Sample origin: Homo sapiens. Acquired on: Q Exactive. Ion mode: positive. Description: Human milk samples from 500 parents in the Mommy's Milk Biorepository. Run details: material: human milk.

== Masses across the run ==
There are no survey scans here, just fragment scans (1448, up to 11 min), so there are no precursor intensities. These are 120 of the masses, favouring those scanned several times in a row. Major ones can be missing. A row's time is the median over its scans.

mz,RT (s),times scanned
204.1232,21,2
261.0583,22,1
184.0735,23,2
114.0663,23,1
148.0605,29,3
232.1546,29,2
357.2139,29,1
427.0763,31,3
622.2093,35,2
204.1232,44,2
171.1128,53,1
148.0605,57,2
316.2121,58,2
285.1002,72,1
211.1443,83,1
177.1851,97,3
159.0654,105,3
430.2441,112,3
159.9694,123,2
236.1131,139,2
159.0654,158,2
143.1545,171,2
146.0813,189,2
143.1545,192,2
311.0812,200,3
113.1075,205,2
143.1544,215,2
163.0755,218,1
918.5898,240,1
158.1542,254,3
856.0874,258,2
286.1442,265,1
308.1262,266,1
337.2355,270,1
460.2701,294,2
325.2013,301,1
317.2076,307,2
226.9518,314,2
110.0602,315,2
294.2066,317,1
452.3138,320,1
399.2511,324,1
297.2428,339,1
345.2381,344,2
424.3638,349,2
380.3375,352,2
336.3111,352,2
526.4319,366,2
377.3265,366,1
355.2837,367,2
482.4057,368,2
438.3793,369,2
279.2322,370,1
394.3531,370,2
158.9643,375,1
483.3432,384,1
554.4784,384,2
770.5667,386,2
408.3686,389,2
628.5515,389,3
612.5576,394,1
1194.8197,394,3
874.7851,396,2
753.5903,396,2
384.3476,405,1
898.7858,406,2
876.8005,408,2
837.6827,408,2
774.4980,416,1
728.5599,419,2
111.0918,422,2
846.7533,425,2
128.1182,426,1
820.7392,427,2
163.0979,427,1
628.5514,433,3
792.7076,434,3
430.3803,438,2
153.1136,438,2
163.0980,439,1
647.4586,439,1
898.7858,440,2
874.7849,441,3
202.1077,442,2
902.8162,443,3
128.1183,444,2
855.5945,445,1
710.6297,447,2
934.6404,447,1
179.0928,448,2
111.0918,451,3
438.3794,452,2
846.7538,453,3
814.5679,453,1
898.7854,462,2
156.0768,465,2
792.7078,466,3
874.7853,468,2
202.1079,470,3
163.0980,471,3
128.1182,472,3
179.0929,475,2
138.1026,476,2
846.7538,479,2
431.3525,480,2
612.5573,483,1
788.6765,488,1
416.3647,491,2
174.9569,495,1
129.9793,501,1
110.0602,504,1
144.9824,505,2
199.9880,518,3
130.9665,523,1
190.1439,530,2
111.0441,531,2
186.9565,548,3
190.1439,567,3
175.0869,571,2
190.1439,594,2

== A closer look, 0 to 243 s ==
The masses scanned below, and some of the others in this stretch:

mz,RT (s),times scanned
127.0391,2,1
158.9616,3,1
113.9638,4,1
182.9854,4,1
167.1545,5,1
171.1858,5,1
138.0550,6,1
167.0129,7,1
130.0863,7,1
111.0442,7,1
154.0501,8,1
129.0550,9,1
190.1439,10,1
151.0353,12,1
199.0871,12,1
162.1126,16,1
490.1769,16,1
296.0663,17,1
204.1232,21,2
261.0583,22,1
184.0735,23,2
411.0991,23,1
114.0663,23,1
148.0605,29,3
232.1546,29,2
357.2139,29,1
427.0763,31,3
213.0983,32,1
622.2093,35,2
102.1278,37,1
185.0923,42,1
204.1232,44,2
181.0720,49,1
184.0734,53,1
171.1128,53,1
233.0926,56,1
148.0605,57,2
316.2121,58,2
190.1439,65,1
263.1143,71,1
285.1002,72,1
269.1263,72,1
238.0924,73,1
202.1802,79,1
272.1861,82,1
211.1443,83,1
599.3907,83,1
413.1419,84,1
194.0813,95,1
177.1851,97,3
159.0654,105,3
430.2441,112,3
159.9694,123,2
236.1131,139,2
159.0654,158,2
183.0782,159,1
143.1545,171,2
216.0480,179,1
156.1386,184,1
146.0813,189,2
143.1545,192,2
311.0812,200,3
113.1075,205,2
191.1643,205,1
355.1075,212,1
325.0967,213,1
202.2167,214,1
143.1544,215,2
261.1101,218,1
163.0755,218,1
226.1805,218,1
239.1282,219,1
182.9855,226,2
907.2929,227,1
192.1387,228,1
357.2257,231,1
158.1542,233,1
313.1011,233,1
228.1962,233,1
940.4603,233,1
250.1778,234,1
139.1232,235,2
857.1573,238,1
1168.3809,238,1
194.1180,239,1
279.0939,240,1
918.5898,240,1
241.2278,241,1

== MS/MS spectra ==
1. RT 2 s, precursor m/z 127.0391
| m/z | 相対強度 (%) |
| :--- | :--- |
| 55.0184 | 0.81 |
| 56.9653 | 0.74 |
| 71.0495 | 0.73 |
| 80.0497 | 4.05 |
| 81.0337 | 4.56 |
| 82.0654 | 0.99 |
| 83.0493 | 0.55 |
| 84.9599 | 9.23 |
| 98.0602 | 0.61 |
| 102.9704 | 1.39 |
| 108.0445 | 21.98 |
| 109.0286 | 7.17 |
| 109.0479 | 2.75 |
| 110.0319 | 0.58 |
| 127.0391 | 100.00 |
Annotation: Composition C6H7O3+; not identified further.

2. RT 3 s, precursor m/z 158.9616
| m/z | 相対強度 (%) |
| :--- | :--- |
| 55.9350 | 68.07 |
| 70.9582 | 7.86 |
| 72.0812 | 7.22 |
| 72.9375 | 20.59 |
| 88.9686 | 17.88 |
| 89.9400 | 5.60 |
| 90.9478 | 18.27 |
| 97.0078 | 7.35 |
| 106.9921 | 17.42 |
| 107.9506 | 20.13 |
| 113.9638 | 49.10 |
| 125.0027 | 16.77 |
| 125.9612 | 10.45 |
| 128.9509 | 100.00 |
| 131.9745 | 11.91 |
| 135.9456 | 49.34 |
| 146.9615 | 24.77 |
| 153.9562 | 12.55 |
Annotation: Reads as salt cluster ion.

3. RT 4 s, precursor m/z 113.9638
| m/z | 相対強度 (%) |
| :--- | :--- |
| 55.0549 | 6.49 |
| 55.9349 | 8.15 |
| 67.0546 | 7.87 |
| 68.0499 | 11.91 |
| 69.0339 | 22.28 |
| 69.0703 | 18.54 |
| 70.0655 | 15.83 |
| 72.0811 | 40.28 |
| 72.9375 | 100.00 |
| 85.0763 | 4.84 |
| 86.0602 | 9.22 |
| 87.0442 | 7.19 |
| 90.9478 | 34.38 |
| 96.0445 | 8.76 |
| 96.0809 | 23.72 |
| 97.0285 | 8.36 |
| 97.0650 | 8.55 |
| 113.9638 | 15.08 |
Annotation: Likely iron adduct ion: FeC2H4NO+. A better scan would help confirm this.

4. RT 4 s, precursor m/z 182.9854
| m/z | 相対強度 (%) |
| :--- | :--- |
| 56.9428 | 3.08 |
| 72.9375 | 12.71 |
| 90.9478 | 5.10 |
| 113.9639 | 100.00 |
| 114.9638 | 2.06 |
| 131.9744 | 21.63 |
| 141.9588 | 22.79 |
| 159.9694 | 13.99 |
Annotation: Reads as inorganic or metal-containing ion.

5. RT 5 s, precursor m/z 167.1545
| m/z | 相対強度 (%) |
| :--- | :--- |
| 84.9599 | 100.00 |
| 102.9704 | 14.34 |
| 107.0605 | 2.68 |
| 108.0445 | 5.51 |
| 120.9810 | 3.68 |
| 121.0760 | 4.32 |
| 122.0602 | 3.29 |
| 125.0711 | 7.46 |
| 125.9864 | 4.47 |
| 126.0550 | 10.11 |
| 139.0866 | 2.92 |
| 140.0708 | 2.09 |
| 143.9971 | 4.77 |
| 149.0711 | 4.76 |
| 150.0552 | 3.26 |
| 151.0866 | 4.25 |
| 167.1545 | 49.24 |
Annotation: No annotation.

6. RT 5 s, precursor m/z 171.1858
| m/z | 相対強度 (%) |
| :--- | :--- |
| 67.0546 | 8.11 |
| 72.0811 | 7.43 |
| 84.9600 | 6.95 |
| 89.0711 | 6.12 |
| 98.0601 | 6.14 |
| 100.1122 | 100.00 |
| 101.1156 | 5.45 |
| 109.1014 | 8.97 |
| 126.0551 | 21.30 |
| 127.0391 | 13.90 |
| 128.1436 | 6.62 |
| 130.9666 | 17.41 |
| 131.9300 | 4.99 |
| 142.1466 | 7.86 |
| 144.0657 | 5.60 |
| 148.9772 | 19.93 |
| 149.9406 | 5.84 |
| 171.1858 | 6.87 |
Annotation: Ion C10H23N2+, likely [M+H]+ of C10H22N2; structure open. A better scan would help confirm this.
Peak formulas, by exact mass: 67.0546 C5H7+; 72.0811 C4H10N+; 100.1122 C6H14N+; 128.1436 C8H18N+; 171.1858 C10H23N2+ (precursor)

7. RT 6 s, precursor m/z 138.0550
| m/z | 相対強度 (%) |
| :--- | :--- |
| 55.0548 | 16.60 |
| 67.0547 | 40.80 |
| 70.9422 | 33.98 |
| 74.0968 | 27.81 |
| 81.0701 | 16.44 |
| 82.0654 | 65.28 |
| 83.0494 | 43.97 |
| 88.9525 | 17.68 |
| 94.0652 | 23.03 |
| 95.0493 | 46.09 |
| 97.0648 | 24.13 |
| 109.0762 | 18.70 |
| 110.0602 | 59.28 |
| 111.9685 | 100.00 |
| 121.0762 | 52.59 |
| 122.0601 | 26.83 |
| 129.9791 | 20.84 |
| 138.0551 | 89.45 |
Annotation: Composition C7H8NO2+; not identified further.

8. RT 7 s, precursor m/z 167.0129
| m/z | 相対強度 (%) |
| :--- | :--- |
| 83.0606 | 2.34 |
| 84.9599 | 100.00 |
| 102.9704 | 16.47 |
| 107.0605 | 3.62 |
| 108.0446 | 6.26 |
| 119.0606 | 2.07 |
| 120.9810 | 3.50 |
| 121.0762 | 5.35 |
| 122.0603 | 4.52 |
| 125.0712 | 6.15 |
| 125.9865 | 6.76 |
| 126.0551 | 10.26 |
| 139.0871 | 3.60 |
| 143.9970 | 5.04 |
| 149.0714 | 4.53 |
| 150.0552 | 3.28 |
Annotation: Likely calcium adduct ion: CaC5H7N2O2+.

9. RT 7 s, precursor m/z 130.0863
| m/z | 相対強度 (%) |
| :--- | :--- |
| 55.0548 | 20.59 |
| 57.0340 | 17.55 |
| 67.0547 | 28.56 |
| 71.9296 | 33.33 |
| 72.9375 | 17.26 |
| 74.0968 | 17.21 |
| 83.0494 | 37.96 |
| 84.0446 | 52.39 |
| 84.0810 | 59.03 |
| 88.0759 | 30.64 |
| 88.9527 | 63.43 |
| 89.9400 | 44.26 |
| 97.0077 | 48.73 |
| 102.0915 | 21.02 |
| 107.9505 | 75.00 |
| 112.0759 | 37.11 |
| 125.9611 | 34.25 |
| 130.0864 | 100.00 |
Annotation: Ion C6H12NO2+, likely [M+H]+ of C6H11NO2; structure open.
Peak formulas, by exact mass: 55.0548 C4H7+; 57.0340 C3H5O+; 67.0547 C5H7+; 74.0968 C4H12N+; 83.0494 C5H7O+; 84.0446 C4H6NO+; 84.0810 C5H10N+; 88.0759 C4H10NO+; 102.0915 C5H12NO+; 112.0759 C6H10NO+; 130.0864 C6H12NO2+ (precursor)

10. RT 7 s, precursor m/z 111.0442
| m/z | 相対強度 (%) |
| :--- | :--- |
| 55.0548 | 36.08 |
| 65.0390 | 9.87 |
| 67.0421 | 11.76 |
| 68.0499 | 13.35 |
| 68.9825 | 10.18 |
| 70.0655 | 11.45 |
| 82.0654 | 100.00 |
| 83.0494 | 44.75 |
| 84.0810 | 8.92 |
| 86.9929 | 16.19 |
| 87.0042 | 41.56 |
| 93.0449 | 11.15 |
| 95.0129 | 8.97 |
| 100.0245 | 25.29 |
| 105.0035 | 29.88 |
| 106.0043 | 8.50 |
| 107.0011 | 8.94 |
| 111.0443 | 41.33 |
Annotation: Neutral losses: CO to 83.0494. Small ions: 95.0129 C5H3O2+, 83.0494 C5H7O+, 65.0390 C5H5+.

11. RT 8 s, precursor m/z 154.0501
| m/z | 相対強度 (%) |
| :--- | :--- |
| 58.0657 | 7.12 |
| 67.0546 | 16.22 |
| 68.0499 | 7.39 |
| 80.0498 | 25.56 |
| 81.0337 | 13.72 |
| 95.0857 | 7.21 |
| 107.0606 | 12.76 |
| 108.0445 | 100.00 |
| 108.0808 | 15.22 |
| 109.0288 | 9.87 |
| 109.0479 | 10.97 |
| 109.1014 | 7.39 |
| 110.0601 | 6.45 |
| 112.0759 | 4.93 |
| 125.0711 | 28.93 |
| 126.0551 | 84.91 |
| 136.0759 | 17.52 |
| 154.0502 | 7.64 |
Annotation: Ion C7H8NO3+, likely [M+H]+ of C7H7NO3; structure open.
Peak formulas, by exact mass: 67.0546 C5H7+; 68.0499 C4H6N+; 80.0498 C5H6N+; 81.0337 C5H5O+; 108.0445 C6H6NO+; 109.0288 C6H5O2+; 110.0601 C6H8NO+; 126.0551 C6H8NO2+; 154.0502 C7H8NO3+ (precursor)

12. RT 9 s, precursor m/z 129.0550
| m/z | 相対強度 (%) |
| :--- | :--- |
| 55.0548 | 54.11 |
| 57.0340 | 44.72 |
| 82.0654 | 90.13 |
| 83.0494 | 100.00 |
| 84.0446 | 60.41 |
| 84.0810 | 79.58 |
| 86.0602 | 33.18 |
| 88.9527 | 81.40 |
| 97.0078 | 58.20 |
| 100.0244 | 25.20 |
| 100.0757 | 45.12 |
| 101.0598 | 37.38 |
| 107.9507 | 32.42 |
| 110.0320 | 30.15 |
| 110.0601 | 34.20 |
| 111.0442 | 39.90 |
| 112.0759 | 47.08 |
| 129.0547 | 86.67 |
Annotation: Neutral losses: H2O to 111.0442, CO to 101.0598, CH2O2 to 83.0494, C2H2O3 to 55.0548. Small ions: 111.0442 C6H7O2+, 101.0598 C5H9O2+, 84.0446 C4H6NO+, 83.0494 C5H7O+, 57.0340 C3H5O+.

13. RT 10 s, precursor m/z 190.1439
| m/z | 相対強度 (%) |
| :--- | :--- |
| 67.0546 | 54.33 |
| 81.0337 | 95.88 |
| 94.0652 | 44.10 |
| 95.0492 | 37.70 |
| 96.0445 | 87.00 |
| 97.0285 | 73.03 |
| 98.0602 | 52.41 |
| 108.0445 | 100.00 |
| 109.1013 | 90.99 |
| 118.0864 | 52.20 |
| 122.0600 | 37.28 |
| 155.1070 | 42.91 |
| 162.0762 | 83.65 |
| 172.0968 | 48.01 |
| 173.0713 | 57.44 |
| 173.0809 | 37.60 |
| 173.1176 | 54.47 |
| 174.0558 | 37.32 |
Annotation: Composition C9H20NO3+; not identified further.
Peak formulas, by exact mass: 67.0546 C5H7+; 81.0337 C5H5O+; 95.0492 C6H7O+; 97.0285 C5H5O2+; 109.1013 C8H13+; 155.1070 C9H15O2+; 173.1176 C9H17O3+

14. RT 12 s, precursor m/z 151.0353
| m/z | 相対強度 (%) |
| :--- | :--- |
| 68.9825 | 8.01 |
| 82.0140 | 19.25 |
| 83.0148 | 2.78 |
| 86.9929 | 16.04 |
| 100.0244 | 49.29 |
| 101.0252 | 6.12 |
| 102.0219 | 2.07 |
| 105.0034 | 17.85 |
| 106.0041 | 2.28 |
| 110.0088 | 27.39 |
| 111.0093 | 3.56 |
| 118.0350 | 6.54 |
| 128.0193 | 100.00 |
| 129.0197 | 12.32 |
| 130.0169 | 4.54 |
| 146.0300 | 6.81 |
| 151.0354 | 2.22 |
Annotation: Likely magnesium adduct ion: MgC5H7N2O2+.

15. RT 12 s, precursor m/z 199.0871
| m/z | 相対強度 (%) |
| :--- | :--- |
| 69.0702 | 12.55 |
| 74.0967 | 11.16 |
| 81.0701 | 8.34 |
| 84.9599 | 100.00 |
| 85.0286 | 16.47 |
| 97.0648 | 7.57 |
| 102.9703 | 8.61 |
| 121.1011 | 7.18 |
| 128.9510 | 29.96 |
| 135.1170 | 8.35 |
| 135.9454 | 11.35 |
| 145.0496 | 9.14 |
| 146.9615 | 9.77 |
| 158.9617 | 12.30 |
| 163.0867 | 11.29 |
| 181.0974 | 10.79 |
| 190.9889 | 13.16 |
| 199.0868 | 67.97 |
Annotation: Tentative composition C12H11N2O+. A better scan would help confirm this. Much of the strong signal is not assigned to this ion.

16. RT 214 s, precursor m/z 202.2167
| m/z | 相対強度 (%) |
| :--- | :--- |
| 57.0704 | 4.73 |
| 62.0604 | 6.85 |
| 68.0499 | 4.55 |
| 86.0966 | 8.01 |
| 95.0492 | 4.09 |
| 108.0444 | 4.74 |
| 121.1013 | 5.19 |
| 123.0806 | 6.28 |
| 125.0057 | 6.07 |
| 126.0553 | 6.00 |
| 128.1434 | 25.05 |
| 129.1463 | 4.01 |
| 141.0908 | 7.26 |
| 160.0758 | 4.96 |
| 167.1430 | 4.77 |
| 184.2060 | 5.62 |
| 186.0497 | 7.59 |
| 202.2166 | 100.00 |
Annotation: Tentative composition C12H28NO+.

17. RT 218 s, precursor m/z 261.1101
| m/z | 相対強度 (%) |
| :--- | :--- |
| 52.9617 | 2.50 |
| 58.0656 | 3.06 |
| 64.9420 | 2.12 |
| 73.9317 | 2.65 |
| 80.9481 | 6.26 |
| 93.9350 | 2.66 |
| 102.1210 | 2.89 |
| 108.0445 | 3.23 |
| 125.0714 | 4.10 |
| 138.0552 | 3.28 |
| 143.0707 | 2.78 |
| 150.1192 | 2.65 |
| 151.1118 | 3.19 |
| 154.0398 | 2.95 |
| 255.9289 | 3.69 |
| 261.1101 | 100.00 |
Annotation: Composition C13H18NaO4+; not identified further. Another ion of the same compound would help confirm this.

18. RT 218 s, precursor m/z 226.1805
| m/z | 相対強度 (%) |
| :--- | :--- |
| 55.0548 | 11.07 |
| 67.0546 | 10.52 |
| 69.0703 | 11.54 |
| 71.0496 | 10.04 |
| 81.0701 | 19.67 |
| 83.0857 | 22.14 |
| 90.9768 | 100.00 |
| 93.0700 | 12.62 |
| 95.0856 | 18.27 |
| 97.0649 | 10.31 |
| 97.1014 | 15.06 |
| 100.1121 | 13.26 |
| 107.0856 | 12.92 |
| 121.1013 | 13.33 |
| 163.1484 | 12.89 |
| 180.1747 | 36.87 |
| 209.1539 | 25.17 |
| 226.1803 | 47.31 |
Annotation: Tentative composition C13H24NO2+.
Peak formulas, by exact mass: 55.0548 C4H7+; 67.0546 C5H7+; 69.0703 C5H9+; 71.0496 C4H7O+; 81.0701 C6H9+; 83.0857 C6H11+; 93.0700 C7H9+; 95.0856 C7H11+; 97.0649 C6H9O+; 97.1014 C7H13+; 100.1121 C6H14N+; 107.0856 C8H11+; 121.1013 C9H13+; 163.1484 C12H19+; 180.1747 C12H22N+; 209.1539 C13H21O2+; 226.1803 C13H24NO2+ (precursor)

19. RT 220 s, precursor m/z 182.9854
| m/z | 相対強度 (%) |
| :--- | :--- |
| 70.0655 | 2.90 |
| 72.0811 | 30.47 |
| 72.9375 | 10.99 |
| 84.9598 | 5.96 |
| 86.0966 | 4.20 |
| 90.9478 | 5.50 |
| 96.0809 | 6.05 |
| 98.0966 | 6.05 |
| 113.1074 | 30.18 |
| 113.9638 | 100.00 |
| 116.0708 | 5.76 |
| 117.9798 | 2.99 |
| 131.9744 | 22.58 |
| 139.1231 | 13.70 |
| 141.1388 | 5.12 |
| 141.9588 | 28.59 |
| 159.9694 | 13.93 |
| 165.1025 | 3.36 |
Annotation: Reads as inorganic or metal-containing ion.

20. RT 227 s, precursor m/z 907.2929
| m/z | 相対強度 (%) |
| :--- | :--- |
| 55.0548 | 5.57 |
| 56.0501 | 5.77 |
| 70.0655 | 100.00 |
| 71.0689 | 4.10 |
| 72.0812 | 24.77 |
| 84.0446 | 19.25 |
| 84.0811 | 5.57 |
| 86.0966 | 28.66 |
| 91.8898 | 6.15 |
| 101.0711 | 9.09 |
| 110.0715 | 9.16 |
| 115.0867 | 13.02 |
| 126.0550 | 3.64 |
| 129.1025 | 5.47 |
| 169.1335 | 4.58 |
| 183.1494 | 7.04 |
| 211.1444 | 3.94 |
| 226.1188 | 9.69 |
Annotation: Small ions: 129.1025 C6H13N2O+, 115.0867 C5H11N2O+, 110.0715 C5H8N3+, 101.0711 C4H9N2O+, 86.0966 C5H12N+, 84.0811 C5H10N+, 84.0446 C4H6NO+, 72.0812 C4H10N+, 70.0655 C4H8N+.

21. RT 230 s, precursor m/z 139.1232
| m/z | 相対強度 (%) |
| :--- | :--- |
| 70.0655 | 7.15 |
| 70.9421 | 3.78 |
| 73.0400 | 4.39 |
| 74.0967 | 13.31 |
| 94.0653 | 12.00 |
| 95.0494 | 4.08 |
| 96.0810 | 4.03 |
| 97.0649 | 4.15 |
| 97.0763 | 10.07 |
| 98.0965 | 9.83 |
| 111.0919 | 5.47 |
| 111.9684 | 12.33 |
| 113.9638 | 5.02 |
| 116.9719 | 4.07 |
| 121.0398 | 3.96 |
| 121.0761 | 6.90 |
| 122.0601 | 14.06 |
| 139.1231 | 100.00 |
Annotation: Tentative composition C8H15N2+.

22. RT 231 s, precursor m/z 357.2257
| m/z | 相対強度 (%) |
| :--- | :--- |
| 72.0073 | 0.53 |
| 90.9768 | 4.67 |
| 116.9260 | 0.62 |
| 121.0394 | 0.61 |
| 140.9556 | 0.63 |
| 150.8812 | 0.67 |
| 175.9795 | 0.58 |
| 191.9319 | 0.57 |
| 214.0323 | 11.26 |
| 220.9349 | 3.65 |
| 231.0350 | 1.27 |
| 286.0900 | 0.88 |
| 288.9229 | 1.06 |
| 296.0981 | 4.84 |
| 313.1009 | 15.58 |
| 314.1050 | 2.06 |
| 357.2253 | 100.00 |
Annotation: Tentative composition C17H34NaO6+. Another ion of the same compound would help confirm this.

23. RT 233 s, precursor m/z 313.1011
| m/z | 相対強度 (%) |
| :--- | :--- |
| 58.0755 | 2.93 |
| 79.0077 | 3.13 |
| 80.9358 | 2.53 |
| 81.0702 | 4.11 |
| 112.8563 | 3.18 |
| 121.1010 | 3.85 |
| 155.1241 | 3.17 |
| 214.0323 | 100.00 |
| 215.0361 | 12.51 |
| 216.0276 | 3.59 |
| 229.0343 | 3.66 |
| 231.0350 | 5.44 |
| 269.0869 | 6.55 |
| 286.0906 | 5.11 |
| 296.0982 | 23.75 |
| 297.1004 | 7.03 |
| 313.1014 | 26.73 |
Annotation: Tentative composition C17H17N2O2S+.
Peak formulas, by exact mass: 81.0702 C6H9+; 214.0323 C12H8NOS+; 286.0906 C16H16NO2S+; 296.0982 C17H16N2OS+•; 313.1014 C17H17N2O2S+ (precursor)

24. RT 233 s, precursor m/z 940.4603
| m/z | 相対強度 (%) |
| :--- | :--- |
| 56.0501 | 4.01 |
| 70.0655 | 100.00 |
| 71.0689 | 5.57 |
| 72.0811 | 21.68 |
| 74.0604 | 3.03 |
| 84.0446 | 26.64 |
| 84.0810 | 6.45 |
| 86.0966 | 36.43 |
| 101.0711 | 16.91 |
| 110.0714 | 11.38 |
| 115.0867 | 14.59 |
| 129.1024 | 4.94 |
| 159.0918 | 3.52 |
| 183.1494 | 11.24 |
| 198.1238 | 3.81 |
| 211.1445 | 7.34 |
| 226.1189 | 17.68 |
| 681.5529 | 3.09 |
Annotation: Small ions: 115.0867 C5H11N2O+, 110.0714 C5H8N3+, 101.0711 C4H9N2O+, 86.0966 C5H12N+, 84.0810 C5H10N+, 84.0446 C4H6NO+, 72.0811 C4H10N+, 70.0655 C4H8N+.

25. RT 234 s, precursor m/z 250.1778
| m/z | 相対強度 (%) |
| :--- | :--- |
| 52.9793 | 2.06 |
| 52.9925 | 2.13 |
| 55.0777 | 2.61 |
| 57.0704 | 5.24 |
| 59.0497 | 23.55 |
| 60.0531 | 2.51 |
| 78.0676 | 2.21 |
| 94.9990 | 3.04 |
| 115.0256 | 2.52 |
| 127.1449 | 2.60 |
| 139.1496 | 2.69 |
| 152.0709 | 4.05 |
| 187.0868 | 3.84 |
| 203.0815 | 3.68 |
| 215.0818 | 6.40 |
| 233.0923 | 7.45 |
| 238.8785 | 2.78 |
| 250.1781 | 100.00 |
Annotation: Composition C13H25NNaO2+; not identified further. Another ion of the same compound would help confirm this.

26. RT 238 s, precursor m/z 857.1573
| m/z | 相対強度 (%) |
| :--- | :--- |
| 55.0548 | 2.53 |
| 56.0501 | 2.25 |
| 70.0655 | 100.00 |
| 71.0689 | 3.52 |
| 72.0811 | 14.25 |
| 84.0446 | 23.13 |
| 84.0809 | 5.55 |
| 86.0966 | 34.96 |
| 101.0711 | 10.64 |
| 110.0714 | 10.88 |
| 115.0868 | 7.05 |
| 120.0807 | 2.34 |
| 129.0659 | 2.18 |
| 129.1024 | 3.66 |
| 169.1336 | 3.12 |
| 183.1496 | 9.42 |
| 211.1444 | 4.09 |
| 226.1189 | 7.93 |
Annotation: Small ions: 115.0868 C5H11N2O+, 110.0714 C5H8N3+, 101.0711 C4H9N2O+, 86.0966 C5H12N+, 84.0809 C5H10N+, 84.0446 C4H6NO+, 72.0811 C4H10N+, 70.0655 C4H8N+.

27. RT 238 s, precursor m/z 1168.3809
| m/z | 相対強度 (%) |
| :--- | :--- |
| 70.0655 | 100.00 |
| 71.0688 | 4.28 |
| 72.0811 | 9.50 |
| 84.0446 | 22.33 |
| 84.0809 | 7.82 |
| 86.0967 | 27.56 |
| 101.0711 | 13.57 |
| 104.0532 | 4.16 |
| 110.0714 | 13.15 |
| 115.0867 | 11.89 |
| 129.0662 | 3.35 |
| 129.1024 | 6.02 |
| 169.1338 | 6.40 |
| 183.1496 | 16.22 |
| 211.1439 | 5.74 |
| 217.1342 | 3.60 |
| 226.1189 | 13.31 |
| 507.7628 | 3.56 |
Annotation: Small ions: 169.1338 C9H17N2O+, 129.1024 C6H13N2O+, 115.0867 C5H11N2O+, 110.0714 C5H8N3+, 101.0711 C4H9N2O+, 86.0967 C5H12N+, 84.0809 C5H10N+, 84.0446 C4H6NO+, 72.0811 C4H10N+, 70.0655 C4H8N+.

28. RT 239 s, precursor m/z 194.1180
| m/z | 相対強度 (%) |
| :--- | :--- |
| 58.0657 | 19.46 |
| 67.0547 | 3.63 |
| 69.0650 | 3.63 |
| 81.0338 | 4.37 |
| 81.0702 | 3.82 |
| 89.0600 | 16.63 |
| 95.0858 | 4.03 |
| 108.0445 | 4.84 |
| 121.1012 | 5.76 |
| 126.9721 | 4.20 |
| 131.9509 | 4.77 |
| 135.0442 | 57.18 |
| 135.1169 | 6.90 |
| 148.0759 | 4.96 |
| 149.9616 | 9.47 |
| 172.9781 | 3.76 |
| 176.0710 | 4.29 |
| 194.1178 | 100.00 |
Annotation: Tentative composition C11H16NO2+.
Ranked candidates for C11H16NO2 [M]+: (3-carboxyphenyl)methyl-trimethylazanium, C[N+](C)(C)Cc1cccc(C(=O)O)c1, p=40%; (4-carboxyphenyl)methyl-trimethylazanium, C[N+](C)(C)Cc1ccc(C(=O)O)cc1, p=5%; not listed, p=55%
Peak formulas, by exact mass: 58.0657 C3H8N+; 67.0547 C5H7+; 81.0338 C5H5O+; 81.0702 C6H9+; 95.0858 C7H11+; 108.0445 C6H6NO+; 121.1012 C9H13+; 135.0442 C8H7O2+; 135.1169 C10H15+; 148.0759 C9H10NO+; 194.1178 C11H16NO2+ (precursor)

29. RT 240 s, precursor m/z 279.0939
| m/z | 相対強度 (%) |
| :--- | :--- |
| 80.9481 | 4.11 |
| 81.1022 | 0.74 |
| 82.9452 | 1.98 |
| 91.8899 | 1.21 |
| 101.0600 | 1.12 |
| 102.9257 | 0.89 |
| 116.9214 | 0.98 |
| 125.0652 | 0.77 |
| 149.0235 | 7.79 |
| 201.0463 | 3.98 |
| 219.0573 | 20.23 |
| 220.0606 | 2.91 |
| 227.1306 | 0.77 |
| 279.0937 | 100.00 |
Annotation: Tentative composition C18H16OP+.

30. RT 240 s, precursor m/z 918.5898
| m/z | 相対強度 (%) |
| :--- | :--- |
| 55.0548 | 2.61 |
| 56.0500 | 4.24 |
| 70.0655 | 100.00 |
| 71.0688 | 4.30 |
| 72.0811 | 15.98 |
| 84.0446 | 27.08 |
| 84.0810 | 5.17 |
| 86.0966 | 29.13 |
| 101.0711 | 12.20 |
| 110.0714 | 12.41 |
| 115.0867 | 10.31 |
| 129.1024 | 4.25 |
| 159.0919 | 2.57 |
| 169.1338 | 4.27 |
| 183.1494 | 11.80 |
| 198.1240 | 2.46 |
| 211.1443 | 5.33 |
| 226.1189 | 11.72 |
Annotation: Small ions: 115.0867 C5H11N2O+, 110.0714 C5H8N3+, 101.0711 C4H9N2O+, 86.0966 C5H12N+, 84.0810 C5H10N+, 84.0446 C4H6NO+, 72.0811 C4H10N+, 70.0655 C4H8N+.

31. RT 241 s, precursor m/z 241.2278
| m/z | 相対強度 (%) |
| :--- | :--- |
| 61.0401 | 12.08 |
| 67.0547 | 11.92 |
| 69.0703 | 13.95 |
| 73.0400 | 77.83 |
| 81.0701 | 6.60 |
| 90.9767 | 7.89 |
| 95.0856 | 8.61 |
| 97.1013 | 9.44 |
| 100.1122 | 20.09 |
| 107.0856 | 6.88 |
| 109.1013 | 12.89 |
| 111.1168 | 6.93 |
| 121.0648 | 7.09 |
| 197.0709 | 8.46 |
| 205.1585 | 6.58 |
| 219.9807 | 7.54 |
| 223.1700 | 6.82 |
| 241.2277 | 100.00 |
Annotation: Ion C14H29N2O+, likely [M+H]+ of C14H28N2O; structure open.
Peak formulas, by exact mass: 67.0547 C5H7+; 69.0703 C5H9+; 73.0400 C2H5N2O+; 81.0701 C6H9+; 95.0856 C7H11+; 97.1013 C7H13+; 100.1122 C6H14N+; 107.0856 C8H11+; 109.1013 C8H13+; 111.1168 C8H15+; 121.0648 C8H9O+; 241.2277 C14H29N2O+ (precursor)

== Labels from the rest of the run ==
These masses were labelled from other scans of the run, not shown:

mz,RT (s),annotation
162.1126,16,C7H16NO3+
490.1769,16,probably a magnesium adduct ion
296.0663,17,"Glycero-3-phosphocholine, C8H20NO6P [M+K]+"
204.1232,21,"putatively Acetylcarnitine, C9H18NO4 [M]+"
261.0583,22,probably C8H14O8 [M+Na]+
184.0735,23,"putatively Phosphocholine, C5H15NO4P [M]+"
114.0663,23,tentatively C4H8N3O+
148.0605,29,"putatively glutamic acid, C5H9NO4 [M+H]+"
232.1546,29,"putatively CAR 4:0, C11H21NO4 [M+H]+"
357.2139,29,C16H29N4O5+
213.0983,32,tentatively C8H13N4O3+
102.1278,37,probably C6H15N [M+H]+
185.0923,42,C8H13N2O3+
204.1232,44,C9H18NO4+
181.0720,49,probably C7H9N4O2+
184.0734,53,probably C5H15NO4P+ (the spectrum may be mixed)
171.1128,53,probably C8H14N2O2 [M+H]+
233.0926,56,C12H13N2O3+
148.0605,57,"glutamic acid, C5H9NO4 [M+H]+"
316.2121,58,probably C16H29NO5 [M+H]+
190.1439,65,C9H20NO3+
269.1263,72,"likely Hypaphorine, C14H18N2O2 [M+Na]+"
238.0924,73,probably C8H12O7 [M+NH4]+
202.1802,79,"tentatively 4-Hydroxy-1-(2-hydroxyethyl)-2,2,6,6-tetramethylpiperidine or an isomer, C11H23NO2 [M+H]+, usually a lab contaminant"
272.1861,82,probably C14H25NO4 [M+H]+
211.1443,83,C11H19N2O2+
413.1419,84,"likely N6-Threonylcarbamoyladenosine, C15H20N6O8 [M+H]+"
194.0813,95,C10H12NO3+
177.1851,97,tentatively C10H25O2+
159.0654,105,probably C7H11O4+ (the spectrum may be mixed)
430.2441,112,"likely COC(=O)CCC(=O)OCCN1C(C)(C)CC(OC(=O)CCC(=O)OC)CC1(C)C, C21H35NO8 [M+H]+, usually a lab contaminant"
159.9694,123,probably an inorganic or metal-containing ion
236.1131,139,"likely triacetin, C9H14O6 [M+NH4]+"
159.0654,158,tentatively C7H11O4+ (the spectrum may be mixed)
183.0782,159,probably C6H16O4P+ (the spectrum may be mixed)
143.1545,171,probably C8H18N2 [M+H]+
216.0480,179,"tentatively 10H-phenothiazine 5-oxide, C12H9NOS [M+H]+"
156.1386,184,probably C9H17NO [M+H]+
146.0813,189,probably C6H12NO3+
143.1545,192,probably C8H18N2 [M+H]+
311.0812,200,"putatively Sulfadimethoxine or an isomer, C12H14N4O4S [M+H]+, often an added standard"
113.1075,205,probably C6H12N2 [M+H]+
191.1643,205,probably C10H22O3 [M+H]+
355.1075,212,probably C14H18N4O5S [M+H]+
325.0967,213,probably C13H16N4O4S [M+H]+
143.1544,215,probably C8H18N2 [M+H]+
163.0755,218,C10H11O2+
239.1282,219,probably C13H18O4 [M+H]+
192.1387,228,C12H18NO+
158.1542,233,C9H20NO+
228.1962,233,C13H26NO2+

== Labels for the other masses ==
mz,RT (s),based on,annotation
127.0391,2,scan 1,probably C6H7O3+
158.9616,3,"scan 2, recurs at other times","probably a salt cluster ion (perhaps background, or a peak's tail)"
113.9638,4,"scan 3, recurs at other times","probably an iron adduct ion (perhaps background, or a peak's tail)"
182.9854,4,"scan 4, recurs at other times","probably an inorganic or metal-containing ion (perhaps background, or a peak's tail)"
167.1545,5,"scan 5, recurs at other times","unlabelled (perhaps background, or a peak's tail)"
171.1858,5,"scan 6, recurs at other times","probably C10H22N2 [M+H]+ (perhaps background, or a peak's tail)"
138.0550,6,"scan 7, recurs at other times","probably C7H8NO2+ (perhaps background, or a peak's tail)"
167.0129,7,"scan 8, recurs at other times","probably a calcium adduct ion (perhaps background, or a peak's tail)"
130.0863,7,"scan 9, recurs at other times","probably C6H11NO2 [M+H]+ (perhaps background, or a peak's tail)"
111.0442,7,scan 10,unlabelled
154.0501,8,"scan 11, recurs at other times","probably C7H7NO3 [M+H]+ (perhaps background, or a peak's tail)"
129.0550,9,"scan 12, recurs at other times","unlabelled (perhaps background, or a peak's tail)"
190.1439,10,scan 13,C9H20NO3+
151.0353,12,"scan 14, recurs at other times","probably a magnesium adduct ion (perhaps background, or a peak's tail)"
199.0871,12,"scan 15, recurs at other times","tentatively C12H11N2O+ (the spectrum may be mixed) (perhaps background, or a peak's tail)"
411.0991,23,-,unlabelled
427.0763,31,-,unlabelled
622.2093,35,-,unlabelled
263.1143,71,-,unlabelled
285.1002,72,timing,probably [M+K]+ of the molecule that gives 269.1263 (likely Hypaphorine)
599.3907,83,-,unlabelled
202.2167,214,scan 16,tentatively C12H28NO+
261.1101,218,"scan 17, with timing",probably [M+Na]+ of the molecule that gives 239.1282 (C13H18O4)
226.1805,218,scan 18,tentatively C13H24NO2+
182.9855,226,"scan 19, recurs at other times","probably an inorganic or metal-containing ion (perhaps background, or a peak's tail)"
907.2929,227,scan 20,unlabelled
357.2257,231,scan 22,tentatively C17H34NaO6+
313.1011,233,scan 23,tentatively C17H17N2O2S+
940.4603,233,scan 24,unlabelled
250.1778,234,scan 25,probably C13H25NNaO2+
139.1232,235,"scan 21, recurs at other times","tentatively C8H15N2+ (perhaps background, or a peak's tail)"
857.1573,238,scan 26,unlabelled
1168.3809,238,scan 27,unlabelled
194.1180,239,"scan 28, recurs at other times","tentatively C11H16NO2+ (perhaps background, or a peak's tail)"
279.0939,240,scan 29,tentatively C18H16OP+
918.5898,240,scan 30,unlabelled
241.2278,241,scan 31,probably C14H28N2O [M+H]+

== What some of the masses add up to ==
- At 72 s, 2 masses probably come from one molecule, likely Hypaphorine (C14H18N2O2): 269.1263 [M+Na]+ and 285.1002 [M+K]+.
- At 219 s, 2 masses probably come from one molecule, C13H18O4: 239.1282 [M+H]+ and 261.1101 [M+Na]+.